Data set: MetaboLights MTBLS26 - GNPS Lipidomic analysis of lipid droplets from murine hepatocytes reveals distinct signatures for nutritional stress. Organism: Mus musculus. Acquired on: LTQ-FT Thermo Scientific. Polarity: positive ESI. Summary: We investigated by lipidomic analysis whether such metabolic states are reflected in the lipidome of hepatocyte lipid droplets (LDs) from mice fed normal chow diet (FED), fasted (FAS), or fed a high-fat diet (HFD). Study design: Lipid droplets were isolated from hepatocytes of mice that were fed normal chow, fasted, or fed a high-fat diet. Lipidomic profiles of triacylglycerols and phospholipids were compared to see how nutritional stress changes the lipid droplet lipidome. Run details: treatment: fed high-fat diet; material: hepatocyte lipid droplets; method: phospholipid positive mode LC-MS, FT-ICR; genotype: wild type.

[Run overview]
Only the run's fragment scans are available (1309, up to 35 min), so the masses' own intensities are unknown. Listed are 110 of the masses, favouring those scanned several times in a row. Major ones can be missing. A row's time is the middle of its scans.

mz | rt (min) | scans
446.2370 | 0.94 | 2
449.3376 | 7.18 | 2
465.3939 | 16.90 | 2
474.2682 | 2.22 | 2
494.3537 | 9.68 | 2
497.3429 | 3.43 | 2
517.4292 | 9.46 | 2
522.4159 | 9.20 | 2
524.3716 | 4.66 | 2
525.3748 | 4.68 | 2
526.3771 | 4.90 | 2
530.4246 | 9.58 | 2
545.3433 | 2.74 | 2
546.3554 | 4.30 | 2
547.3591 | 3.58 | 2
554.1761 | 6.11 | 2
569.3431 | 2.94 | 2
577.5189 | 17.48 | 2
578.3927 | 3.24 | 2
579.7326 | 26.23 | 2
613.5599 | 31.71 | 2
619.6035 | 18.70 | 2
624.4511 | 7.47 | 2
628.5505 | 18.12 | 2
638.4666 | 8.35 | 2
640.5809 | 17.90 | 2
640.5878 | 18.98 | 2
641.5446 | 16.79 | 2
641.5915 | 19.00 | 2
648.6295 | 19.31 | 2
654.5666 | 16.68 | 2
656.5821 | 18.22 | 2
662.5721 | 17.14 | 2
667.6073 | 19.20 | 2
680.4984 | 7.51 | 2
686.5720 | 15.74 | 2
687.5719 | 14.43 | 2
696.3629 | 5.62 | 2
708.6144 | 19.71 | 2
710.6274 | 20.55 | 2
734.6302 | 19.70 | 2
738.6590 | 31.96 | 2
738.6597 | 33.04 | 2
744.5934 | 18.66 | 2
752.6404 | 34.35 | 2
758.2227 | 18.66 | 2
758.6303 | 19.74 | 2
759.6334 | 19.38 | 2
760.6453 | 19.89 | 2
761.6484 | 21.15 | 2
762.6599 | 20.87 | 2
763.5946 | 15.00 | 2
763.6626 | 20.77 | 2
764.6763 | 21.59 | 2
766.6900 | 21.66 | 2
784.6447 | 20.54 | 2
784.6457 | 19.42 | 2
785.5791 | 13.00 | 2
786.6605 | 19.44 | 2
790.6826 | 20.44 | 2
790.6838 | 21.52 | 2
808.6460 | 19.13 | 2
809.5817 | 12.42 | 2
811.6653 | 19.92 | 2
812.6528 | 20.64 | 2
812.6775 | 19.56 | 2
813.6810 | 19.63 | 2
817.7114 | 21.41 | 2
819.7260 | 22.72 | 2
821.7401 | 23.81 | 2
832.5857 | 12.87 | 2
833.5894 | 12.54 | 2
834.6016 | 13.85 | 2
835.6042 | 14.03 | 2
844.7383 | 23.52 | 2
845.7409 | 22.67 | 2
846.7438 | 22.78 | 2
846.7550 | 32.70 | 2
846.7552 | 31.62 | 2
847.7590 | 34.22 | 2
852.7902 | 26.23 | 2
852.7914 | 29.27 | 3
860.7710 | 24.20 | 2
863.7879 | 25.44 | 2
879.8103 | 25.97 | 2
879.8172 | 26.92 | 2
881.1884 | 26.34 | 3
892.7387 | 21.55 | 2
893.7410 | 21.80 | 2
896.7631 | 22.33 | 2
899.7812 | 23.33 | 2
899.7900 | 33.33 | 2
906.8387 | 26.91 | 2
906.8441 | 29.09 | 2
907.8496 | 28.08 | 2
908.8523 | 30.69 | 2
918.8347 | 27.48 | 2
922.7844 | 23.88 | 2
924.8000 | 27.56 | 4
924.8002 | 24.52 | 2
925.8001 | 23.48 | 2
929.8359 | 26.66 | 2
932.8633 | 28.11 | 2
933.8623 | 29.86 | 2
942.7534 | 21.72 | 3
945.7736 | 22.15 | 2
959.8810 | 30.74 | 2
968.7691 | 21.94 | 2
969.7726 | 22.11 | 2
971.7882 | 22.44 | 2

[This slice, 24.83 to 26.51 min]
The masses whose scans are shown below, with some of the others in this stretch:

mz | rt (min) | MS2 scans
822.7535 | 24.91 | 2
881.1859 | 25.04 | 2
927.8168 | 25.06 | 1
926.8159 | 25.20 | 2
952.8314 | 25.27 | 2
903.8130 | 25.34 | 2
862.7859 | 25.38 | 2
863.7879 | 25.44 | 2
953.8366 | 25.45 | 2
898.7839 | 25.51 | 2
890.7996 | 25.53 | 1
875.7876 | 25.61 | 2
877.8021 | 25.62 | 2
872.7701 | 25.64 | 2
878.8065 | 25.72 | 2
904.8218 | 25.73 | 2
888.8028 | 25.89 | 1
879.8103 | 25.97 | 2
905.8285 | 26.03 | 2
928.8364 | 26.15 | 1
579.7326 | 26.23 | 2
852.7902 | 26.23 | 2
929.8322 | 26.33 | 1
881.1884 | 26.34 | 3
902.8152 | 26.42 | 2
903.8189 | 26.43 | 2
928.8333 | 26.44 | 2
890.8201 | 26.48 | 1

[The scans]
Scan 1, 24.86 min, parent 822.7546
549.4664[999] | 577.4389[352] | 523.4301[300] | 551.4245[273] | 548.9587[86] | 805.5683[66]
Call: Ion formula probably C51H100NO6+. Much of the strong signal is not assigned to this ion.

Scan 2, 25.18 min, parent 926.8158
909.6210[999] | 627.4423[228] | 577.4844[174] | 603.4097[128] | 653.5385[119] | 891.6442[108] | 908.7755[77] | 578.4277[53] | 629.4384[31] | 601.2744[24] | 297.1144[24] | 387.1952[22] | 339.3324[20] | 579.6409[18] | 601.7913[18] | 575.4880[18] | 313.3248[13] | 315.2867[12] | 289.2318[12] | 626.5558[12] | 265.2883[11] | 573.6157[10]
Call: Ion formula probably C59H108NO6+. Much of the strong signal is not assigned to this ion.

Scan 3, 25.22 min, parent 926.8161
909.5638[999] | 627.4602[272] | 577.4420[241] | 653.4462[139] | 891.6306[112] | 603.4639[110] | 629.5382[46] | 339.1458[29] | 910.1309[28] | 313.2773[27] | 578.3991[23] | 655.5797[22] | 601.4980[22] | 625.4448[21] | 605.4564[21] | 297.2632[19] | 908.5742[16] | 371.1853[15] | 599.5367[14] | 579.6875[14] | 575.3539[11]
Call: Ion formula probably C59H108NO6+. Much of the strong signal is not assigned to this ion.

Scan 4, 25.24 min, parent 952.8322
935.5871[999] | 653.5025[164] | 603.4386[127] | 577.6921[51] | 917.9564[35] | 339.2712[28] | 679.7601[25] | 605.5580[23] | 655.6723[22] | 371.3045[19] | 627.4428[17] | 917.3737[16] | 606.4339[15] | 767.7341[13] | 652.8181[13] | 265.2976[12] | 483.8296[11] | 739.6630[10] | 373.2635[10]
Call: Ion formula probably C61H110NO6+. Much of the strong signal is not assigned to this ion.

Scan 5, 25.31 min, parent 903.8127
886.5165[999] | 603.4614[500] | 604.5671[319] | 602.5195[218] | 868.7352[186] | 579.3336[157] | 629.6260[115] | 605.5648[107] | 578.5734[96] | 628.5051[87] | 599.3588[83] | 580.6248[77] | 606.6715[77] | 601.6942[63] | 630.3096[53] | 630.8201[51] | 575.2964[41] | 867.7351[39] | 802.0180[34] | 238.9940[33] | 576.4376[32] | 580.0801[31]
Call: Ion formula probably C57H108NO6+. What was isolated is the M+1 isotope of that ion.

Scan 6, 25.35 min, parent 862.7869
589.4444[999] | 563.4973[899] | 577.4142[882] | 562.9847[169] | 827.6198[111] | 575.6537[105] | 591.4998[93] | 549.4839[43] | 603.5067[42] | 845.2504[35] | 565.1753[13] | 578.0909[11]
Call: Ion formula probably C54H104NO6+. Much of the strong signal is not assigned to this ion.

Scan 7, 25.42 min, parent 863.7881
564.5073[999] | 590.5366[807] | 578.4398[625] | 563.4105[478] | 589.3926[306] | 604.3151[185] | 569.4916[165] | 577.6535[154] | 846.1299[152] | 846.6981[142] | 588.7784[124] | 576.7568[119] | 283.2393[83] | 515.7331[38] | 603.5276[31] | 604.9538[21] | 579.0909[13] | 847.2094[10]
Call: Ion formula probably C54H104NO6+. What was isolated is the M+1 isotope of that ion.

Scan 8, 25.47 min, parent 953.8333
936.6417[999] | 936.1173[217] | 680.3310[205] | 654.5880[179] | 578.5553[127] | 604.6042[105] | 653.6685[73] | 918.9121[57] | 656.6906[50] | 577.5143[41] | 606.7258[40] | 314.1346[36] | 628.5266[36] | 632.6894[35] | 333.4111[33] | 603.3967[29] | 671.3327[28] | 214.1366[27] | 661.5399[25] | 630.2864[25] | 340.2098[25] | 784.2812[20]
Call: Ion formula probably C61H110NO6+. What was isolated is the M+1 isotope of that ion.

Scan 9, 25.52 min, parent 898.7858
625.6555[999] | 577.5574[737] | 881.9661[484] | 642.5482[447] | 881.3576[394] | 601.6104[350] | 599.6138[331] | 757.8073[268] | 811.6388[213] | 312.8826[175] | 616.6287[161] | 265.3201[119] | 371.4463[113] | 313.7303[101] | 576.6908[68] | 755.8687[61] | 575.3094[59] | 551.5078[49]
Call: Ion formula probably C57H104NO6+.
Fragment ions:
  642.5482: C41H72NO4+
  625.6555: C41H85O3+
  599.6138: C42H79O+
  577.5574: C38H73O3+
  551.5078: C35H67O4+

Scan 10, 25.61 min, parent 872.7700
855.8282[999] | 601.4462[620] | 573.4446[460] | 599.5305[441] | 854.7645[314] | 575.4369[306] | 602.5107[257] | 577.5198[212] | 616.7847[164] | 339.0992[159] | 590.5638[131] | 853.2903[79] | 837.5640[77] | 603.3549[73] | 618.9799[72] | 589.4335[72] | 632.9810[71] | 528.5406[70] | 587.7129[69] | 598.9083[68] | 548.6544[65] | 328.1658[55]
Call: Ion formula probably C55H102NO6+. Much of the strong signal is not assigned to this ion.

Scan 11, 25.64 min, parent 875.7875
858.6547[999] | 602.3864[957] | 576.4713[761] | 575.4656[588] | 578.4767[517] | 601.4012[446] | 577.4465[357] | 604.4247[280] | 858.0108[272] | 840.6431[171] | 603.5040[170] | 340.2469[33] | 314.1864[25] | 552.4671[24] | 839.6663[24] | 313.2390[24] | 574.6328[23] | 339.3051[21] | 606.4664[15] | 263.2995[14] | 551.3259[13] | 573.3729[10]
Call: Ion formula probably C55H104NO6+. What was isolated is the M+1 isotope of that ion.

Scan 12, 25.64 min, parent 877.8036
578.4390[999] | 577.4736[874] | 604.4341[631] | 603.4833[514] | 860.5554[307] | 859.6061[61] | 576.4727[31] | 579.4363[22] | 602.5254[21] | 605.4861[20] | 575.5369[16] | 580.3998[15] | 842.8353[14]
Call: Ion formula probably C55H106NO6+. What was isolated is the M+1 isotope of that ion.

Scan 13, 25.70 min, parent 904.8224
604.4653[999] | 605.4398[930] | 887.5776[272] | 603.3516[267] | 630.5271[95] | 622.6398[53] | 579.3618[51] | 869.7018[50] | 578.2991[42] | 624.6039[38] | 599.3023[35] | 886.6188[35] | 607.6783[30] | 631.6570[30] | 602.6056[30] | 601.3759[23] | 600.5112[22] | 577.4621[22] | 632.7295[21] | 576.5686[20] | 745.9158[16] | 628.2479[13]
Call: Ion formula probably C57H108NO6+. What was isolated is the M+2 isotope of that ion.

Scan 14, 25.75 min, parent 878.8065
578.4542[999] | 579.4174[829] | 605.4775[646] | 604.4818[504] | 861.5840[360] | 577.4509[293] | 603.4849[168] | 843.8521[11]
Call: Ion formula probably C55H106NO6+. What was isolated is the M+2 isotope of that ion.

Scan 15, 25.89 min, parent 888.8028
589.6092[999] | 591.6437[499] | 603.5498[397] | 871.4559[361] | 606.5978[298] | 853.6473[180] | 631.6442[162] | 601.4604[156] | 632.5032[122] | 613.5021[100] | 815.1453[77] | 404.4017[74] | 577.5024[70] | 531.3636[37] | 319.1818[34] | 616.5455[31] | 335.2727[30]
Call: Ion formula probably C56H106NO6+.

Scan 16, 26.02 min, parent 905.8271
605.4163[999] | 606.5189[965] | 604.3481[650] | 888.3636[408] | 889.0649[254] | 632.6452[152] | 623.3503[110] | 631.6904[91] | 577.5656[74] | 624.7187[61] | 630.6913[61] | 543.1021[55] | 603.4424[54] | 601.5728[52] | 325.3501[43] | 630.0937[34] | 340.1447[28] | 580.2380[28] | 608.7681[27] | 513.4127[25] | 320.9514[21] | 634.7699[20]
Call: Ion formula probably C57H110NO6+. What was isolated is the M+1 isotope of that ion.

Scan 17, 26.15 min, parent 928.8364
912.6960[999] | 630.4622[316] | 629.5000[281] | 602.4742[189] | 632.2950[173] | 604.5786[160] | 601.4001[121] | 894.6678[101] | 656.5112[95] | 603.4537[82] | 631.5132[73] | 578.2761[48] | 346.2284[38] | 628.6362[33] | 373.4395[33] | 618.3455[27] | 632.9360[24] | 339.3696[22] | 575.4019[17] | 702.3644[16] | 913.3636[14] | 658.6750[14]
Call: Ion formula probably C59H110NO6+. Much of the strong signal is not assigned to this ion.

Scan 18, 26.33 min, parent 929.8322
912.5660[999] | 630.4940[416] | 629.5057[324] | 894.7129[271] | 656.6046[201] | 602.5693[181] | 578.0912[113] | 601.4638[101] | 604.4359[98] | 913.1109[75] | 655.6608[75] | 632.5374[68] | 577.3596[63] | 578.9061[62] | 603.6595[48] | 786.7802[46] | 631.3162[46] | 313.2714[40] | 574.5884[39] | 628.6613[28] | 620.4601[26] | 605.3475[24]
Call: Ion formula probably C59H110NO6+. What was isolated is the M+1 isotope of that ion.

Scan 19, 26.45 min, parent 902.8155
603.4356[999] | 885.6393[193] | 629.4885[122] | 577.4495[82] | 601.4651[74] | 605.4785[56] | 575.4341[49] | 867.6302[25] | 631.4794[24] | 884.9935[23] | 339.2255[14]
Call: Ion formula probably C57H108NO6+. Much of the strong signal is not assigned to this ion.

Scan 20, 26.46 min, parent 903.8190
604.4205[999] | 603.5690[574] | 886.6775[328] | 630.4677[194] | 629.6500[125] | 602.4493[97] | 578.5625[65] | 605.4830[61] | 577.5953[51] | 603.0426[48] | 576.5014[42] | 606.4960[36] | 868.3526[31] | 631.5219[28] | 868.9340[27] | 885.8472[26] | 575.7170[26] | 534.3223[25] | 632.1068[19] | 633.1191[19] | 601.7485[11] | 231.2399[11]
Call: Ion formula probably C57H108NO6+. What was isolated is the M+1 isotope of that ion.

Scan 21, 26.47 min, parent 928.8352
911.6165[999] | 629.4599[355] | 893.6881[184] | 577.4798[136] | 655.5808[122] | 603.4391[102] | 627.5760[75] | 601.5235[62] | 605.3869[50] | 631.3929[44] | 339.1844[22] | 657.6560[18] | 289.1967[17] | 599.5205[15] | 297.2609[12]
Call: Ion formula probably C59H110NO6+. Much of the strong signal is not assigned to this ion.

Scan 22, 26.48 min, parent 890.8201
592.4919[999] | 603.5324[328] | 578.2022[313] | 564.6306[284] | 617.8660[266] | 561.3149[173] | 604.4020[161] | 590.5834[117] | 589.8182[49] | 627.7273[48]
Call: Ion formula probably C56H108NO6+.
Fragment ions:
  603.5324: C39H71O4+
  592.4919: C36H66NO5+
  590.5834: C39H76NO2+

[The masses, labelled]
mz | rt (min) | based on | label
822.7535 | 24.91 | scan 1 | tentatively C51H100NO6+ (the spectrum may be mixed)
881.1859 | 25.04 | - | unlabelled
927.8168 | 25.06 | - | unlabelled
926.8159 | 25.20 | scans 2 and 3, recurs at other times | tentatively C59H108NO6+ (the spectrum may be mixed) (perhaps background, or a peak's tail)
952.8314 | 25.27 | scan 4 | tentatively C61H110NO6+ (the spectrum may be mixed)
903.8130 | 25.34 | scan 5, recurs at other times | perhaps an isotope peak of C57H108NO6+ (perhaps background, or a peak's tail)
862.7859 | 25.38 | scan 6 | tentatively C54H104NO6+ (the spectrum may be mixed)
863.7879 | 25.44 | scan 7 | perhaps an isotope peak of C54H104NO6+
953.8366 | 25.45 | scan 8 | perhaps an isotope peak of C61H110NO6+
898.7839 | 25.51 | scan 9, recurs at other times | tentatively C57H104NO6+ (perhaps background, or a peak's tail)
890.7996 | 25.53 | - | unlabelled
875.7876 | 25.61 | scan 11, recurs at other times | perhaps an isotope peak of C55H104NO6+ (perhaps background, or a peak's tail)
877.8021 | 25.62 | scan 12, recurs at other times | perhaps an isotope peak of C55H106NO6+ (perhaps background, or a peak's tail)
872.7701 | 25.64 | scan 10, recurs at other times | tentatively C55H102NO6+ (the spectrum may be mixed) (perhaps background, or a peak's tail)
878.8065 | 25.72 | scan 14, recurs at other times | perhaps an isotope peak of C55H106NO6+ (perhaps background, or a peak's tail)
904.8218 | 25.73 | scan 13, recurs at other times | perhaps an isotope peak of C57H108NO6+ (perhaps background, or a peak's tail)
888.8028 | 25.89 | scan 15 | tentatively C56H106NO6+
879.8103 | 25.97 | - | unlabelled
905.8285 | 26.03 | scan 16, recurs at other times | perhaps an isotope peak of C57H110NO6+ (perhaps background, or a peak's tail)
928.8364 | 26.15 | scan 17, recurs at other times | tentatively C59H110NO6+ (the spectrum may be mixed) (perhaps background, or a peak's tail)
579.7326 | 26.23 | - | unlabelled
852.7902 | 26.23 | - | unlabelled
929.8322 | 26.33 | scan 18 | perhaps an isotope peak of C59H110NO6+
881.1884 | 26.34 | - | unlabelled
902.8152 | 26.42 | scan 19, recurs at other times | tentatively C57H108NO6+ (the spectrum may be mixed) (perhaps background, or a peak's tail)
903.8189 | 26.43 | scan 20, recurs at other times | perhaps an isotope peak of C57H108NO6+ (perhaps background, or a peak's tail)
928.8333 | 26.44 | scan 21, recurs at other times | tentatively C59H110NO6+ (the spectrum may be mixed) (perhaps background, or a peak's tail)
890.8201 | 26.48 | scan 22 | tentatively C56H108NO6+